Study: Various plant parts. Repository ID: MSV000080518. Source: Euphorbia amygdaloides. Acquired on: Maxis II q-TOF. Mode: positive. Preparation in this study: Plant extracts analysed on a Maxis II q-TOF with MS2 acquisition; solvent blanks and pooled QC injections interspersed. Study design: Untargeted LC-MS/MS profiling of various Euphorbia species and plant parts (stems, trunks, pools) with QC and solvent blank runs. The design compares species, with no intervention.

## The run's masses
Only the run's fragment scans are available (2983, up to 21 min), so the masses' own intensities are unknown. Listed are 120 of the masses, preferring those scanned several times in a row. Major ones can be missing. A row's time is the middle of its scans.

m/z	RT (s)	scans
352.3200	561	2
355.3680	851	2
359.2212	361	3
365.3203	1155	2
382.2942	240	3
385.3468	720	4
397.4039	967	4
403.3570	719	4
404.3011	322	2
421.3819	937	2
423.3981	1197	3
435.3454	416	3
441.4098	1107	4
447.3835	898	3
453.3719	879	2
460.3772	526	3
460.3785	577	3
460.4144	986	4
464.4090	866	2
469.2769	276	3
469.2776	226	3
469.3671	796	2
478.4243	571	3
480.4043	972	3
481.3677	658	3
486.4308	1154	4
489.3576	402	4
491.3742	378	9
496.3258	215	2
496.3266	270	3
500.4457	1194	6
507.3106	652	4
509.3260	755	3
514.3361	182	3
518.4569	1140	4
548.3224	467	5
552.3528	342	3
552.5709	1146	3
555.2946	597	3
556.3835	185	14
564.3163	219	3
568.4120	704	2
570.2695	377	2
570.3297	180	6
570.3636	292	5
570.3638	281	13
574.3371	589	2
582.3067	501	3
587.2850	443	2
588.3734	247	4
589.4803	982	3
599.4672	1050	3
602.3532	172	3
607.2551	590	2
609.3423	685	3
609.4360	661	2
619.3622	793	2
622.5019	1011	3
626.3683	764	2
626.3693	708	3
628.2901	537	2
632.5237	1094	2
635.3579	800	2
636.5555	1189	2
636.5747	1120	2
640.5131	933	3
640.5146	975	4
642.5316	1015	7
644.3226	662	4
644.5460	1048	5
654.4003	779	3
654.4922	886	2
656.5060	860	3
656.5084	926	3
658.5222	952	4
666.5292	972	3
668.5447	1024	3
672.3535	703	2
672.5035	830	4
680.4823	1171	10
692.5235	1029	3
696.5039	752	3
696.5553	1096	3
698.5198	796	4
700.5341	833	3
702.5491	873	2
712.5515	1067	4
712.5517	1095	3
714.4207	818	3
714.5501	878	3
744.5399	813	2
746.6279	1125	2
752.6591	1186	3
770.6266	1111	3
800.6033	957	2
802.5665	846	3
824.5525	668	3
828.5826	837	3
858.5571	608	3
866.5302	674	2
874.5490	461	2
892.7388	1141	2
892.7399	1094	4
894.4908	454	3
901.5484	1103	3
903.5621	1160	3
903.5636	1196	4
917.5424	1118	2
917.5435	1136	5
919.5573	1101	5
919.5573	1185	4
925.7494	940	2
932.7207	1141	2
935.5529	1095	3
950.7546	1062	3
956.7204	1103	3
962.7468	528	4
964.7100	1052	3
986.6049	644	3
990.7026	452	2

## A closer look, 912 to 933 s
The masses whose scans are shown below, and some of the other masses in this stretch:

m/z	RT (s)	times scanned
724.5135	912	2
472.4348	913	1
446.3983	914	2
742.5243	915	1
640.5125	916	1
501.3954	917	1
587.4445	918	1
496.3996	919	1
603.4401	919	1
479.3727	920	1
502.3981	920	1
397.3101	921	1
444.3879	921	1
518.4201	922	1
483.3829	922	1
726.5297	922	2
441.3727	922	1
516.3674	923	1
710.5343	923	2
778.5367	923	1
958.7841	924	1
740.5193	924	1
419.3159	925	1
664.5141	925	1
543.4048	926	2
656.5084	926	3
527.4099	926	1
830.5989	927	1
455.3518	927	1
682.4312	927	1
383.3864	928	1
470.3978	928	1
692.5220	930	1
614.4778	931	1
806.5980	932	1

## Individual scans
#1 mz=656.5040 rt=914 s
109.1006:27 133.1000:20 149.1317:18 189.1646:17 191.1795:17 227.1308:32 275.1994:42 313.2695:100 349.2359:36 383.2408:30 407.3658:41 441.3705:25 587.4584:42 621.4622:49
Small ions: 149.1317 C11H17+, 109.1006 C8H13+. No formula scored well. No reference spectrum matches.

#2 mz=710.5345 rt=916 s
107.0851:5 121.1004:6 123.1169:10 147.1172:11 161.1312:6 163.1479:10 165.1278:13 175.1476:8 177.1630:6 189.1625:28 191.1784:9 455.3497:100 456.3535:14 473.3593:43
Small ions: 163.1479 C12H19+, 107.0851 C8H11+. No formula scored well. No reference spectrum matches.

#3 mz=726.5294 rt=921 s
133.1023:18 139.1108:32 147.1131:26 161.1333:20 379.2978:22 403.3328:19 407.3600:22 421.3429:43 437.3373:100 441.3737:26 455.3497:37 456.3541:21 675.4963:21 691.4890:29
Best ion formula, uncertain: C44H72NO7+.

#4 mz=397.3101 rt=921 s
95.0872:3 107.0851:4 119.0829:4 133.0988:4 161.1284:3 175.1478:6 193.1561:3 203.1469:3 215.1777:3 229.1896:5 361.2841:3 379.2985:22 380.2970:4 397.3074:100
Ion formula C27H41O2+; adduct and structure open.

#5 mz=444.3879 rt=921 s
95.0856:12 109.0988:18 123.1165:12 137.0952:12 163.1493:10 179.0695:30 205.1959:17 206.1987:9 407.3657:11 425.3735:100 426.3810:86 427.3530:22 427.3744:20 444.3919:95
Small ions: 137.0952 C9H13O+, 123.1165 C9H15+, 95.0856 C7H11+. No formula scored well. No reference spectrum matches.

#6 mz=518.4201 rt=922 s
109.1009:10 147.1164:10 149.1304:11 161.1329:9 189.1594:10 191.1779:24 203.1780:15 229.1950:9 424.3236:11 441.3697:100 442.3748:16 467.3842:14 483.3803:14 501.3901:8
Ion C32H56NO4+, likely [M+NH4]+ of C32H52O4; structure open. (p = 0.98). Class: Prenol lipids.
Peak formulas, by exact mass:
- 501.3901 = C32H53O4+ (loss of NH3)
- 483.3803 = C32H51O3+ (loss of H2O + NH3)
- 441.3697 = C30H49O2+ (loss of C2H7NO2)
- 203.1780 = C15H23+
- 191.1779 = C14H23+
- 147.1164 = C11H15+
- 109.1009 = C8H13+

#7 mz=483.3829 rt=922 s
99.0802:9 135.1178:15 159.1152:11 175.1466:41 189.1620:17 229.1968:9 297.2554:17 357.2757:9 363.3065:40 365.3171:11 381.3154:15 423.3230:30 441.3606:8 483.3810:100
Comes out with scan 6, and the two masses fit one molecule, C32H52O4, as [M+NH4]+ there and [M+H-H2O]+ here. That would make the ion C32H51O3+.

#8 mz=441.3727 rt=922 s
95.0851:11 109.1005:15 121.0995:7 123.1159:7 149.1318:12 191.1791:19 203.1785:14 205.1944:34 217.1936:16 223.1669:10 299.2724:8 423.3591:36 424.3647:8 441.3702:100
Ion formula C30H49O2+; adduct and structure open. (p = 1.00).
Peak formulas, by exact mass:
- 441.3702 = precursor
- 423.3591 = C30H47O+ (loss of H2O)
- 299.2724 = C22H35+
- 217.1936 = C16H25+
- 205.1944 = C15H25+
- 203.1785 = C15H23+
- 191.1791 = C14H23+
- 149.1318 = C11H17+
- 123.1159 = C9H15+
- 109.1005 = C8H13+
- 95.0851 = C7H11+

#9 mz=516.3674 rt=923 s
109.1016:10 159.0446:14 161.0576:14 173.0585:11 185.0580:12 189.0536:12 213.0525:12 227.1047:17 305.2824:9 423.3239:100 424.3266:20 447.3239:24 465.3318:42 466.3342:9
Best ion formula, uncertain: C31H50NO5+. (p = 0.64).
Peak formulas, by exact mass:
- 423.3239 = C29H43O2+ (loss of C2H7NO3)
- 305.2824 = C21H37O+
- 227.1047 = C15H15O2+
- 213.0525 = C13H9O3+
- 189.0536 = C11H9O3+
- 185.0580 = C12H9O2+
- 173.0585 = C11H9O2+

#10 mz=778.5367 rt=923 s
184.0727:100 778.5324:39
Ion C44H77NO8P+, likely [M+H]+ of C44H76NO8P; structure open. (p = 0.96). Class: Glycerophospholipids.
Peak formulas, by exact mass:
- 778.5324 = precursor
- 184.0727 = C5H15NO4P+

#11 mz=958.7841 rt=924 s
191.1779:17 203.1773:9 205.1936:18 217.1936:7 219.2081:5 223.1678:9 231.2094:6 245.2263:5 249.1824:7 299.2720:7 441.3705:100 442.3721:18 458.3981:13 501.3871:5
Ion C62H104NO6+, likely [2M+NH4]+ of C31H50O3; structure open. Another ion of the same compound would help confirm this. (p = 0.81).
Peak formulas, by exact mass:
- 458.3981 = C30H52NO2+
- 441.3705 = C30H49O2+
- 299.2720 = C22H35+
- 249.1824 = C16H25O2+
- 231.2094 = C17H27+
- 223.1678 = C14H23O2+
- 217.1936 = C16H25+
- 205.1936 = C15H25+
- 191.1779 = C14H23+

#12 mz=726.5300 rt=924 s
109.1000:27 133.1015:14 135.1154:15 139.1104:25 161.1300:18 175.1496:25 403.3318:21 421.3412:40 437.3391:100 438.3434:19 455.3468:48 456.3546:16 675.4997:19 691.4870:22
Best ion formula, uncertain: C44H72NO7+. (p = 0.72).
Peak formulas, by exact mass:
- 691.4870 = C44H67O6+ (loss of H2O + NH3)
- 437.3391 = C30H45O2+
- 403.3318 = C30H43+
- 139.1104 = C9H15O+
- 135.1154 = C10H15+
- 109.1000 = C8H13+

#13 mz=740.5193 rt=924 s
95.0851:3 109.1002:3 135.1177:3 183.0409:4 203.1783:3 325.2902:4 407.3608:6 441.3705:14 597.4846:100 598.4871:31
Ion C41H75NO8P+, likely [M+NH4]+ of C41H71O8P; structure open. (p = 0.83). Class: Glycerophospholipids.
Peak formulas, by exact mass:
- 441.3705 = C30H49O2+
- 407.3608 = C23H52O3P+
- 183.0409 = C5H12O5P+
Possible structures for C41H71O8P [M+NH4]+ (probability):
- 0.46 CCC=CCC=CCC=CCCCCCCCC(=O)OC(COC(=O)CCCCCCCC=CCC=CCCCCC)COP(=O)(O)OCC
- 0.05 CCC=CCC=CCC=CCCCCCCCCCC(=O)OC(COC(=O)CCCCCCCC=CCC=CCCC)COP(=O)(O)OCC
- 0.49 not listed

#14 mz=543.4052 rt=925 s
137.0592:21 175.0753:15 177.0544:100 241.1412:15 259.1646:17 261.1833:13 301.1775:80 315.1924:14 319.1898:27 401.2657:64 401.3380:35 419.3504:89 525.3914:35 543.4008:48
Ion C34H55O5+, likely [M+H]+ of C34H54O5; structure open. (p = 0.82).
Peak formulas, by exact mass:
- 543.4008 = precursor
- 525.3914 = C34H53O4+ (loss of H2O)
- 419.3504 = C27H47O3+
- 401.3380 = C27H45O2+
- 401.2657 = C25H37O4+
- 319.1898 = C19H27O4+
- 315.1924 = C20H27O3+
- 301.1775 = C19H25O3+
- 261.1833 = C17H25O2+
- 241.1412 = C13H21O4+
- 177.0544 = C10H9O3+
- 175.0753 = C11H11O2+
- 137.0592 = C8H9O2+

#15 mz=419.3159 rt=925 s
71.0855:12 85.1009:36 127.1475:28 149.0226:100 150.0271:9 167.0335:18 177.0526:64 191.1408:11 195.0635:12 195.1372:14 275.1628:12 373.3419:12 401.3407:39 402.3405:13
Ion C26H43O4+, likely [M+H]+ of C26H42O4; structure open. (p = 0.80). Class: Benzene and substituted derivatives.
Peak formulas, by exact mass:
- 275.1628 = C17H23O3+
- 195.1372 = C12H19O2+
- 195.0635 = C10H11O4+
- 167.0335 = C8H7O4+
- 149.0226 = C8H5O3+
- 127.1475 = C9H19+
- 85.1009 = C6H13+
- 71.0855 = C5H11+

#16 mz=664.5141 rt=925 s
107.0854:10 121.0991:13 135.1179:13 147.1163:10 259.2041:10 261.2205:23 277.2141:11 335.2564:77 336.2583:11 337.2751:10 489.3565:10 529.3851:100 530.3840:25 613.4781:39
Best ion formula, uncertain: C39H70NO7+.

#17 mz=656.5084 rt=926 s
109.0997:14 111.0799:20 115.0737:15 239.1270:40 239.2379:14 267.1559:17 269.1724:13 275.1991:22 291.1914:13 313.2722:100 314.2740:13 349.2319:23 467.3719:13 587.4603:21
Ion C37H70NO8+, likely [M+NH4]+ of C37H66O8; structure open. (p = 0.90). Class: Fatty Acyls.
Peak formulas, by exact mass:
- 467.3719 = C28H51O5+
- 313.2722 = C19H37O3+
- 275.1991 = C18H27O2+
- 269.1724 = C15H25O4+
- 239.1270 = C13H19O4+
- 111.0799 = C7H11O+
- 109.0997 = C8H13+

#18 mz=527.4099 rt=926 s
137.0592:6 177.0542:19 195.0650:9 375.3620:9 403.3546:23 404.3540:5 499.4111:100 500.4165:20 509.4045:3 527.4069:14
Formula candidates: C34H55O4+, score 0.52. Under C34H55O4+: assigned ions: 499.4111 C33H55O3+, 403.3546 C27H47O2+, 195.0650 C10H11O4+, 177.0542 C10H9O3+, 137.0592 C8H9O2+. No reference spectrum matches.

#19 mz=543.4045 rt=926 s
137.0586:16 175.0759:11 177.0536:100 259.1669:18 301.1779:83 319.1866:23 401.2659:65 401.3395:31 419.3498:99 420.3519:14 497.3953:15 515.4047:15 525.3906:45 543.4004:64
Best ion formula, uncertain: C34H55O5+. (p = 0.82).
Peak formulas, by exact mass:
- 543.4004 = precursor
- 525.3906 = C34H53O4+ (loss of H2O)
- 515.4047 = C33H55O4+ (loss of CO)
- 497.3953 = C33H53O3+ (loss of CH2O2)
- 419.3498 = C27H47O3+
- 401.3395 = C27H45O2+
- 401.2659 = C25H37O4+
- 301.1779 = C19H25O3+
- 259.1669 = C17H23O2+
- 177.0536 = C10H9O3+
- 137.0586 = C8H9O2+

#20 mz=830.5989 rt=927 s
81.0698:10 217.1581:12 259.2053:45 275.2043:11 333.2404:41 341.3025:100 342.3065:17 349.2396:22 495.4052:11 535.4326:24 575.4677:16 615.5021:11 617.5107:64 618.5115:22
Small ions: 81.0698 C6H9+. No formula scored well. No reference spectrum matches.

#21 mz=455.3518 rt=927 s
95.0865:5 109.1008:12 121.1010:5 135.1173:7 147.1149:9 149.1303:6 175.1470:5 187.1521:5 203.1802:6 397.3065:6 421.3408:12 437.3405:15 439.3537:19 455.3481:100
Ion formula C30H47O3+; adduct and structure open.

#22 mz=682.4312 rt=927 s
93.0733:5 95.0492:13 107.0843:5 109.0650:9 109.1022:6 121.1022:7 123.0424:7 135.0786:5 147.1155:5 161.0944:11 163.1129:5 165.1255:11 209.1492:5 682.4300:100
Small ions: 147.1155 C11H15+, 109.0650 C7H9O+, 107.0843 C8H11+, 95.0492 C6H7O+. No formula scored well. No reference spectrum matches.

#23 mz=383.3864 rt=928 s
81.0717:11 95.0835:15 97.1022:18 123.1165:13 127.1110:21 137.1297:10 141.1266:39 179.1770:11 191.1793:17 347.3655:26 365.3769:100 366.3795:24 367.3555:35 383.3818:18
Best ion formula, uncertain: C25H51O2+. (p = 0.57).
Peak formulas, by exact mass:
- 383.3818 = precursor
- 367.3555 = C24H47O2+ (loss of CH4)
- 365.3769 = C25H49O+ (loss of H2O)
- 347.3655 = C25H47+ (loss of 2 H2O)
- 191.1793 = C14H23+
- 141.1266 = C9H17O+
- 127.1110 = C8H15O+
- 123.1165 = C9H15+
Possible structures for C25H50O2 [M+H]+ (probability):
- 0.13 Lepidiumsesterterpenol, CCC(C)CC=CC(C)C(O)CCC(C)CCCC(C)CCCC(C)(C)O
- 0.87 not listed

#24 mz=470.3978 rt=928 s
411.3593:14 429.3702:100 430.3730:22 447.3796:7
Best ion formula, uncertain: C31H52NO2+. Another ion of the same compound would help confirm this. (p = 0.77).
Peak formulas, by exact mass:
- 429.3702 = C29H49O2+ (loss of C2H3N)
- 411.3593 = C29H47O+ (loss of C2H5NO)

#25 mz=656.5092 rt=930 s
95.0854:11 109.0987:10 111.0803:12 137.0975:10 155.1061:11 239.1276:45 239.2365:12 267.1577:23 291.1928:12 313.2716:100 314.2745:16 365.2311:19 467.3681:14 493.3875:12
Ion C37H70NO8+, likely [M+NH4]+ of C37H66O8; structure open. (p = 0.93). Class: Fatty Acyls.
Peak formulas, by exact mass:
- 493.3875 = C30H53O5+
- 313.2716 = C19H37O3+
- 291.1928 = C18H27O3+
- 267.1577 = C15H23O4+
- 239.2365 = C16H31O+
- 239.1276 = C13H19O4+
- 155.1061 = C9H15O2+
- 111.0803 = C7H11O+
- 95.0854 = C7H11+

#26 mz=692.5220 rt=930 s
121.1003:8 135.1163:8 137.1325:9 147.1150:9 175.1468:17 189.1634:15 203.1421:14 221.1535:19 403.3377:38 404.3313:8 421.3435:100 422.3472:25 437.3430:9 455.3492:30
Small ions: 135.1163 C10H15+. No formula scored well. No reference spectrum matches.

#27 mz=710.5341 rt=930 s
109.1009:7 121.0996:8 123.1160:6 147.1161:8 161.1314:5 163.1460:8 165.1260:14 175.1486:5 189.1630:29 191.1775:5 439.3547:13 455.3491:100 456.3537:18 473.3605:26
Small ions: 147.1161 C11H15+, 123.1160 C9H15+, 109.1009 C8H13+. No formula scored well. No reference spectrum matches.

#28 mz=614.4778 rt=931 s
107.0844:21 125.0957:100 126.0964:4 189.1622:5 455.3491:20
Best ion formula, uncertain: C38H64NO5+. (p = 0.52).
Peak formulas, by exact mass:
- 455.3491 = C30H47O3+
- 189.1622 = C14H21+
- 125.0957 = C8H13O+
- 107.0844 = C8H11+

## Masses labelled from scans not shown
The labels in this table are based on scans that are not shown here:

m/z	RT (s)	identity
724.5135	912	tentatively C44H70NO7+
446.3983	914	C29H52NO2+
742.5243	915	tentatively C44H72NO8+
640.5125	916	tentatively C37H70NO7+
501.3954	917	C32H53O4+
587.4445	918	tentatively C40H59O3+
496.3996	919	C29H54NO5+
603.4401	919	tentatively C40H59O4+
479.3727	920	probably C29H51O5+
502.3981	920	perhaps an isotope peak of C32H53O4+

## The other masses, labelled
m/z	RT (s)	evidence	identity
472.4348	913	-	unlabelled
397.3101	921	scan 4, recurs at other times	probably C27H41O2+ (perhaps background, or a peak's tail)
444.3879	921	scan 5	unlabelled
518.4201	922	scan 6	probably C32H52O4 [M+NH4]+
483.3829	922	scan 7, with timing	probably [M+H-H2O]+ of the molecule that gives 518.4201 (C32H52O4)
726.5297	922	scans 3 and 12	tentatively C44H72NO7+
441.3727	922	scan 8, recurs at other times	C30H49O2+ (perhaps background, or a peak's tail)
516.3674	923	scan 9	tentatively C31H50NO5+
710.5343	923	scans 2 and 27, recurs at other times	unlabelled (perhaps background, or a peak's tail)
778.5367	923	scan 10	probably C44H76NO8P [M+H]+
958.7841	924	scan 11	probably C31H50O3 [2M+NH4]+
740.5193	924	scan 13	probably C41H71O8P [M+NH4]+
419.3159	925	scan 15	probably C26H42O4 [M+H]+
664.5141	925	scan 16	tentatively C39H70NO7+
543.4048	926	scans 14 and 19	probably C34H54O5 [M+H]+
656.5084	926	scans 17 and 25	probably C37H66O8 [M+NH4]+
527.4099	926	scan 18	unlabelled
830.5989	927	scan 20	unlabelled
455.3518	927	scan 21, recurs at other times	probably C30H47O3+ (perhaps background, or a peak's tail)
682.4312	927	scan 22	unlabelled
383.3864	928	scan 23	tentatively C25H51O2+
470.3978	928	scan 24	tentatively C31H52NO2+
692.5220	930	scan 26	unlabelled
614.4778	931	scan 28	tentatively C38H64NO5+
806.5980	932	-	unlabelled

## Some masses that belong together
- At 922 s, 2 masses probably come from one molecule, C32H52O4: 518.4201 [M+NH4]+ and 483.3829 [M+H-H2O]+.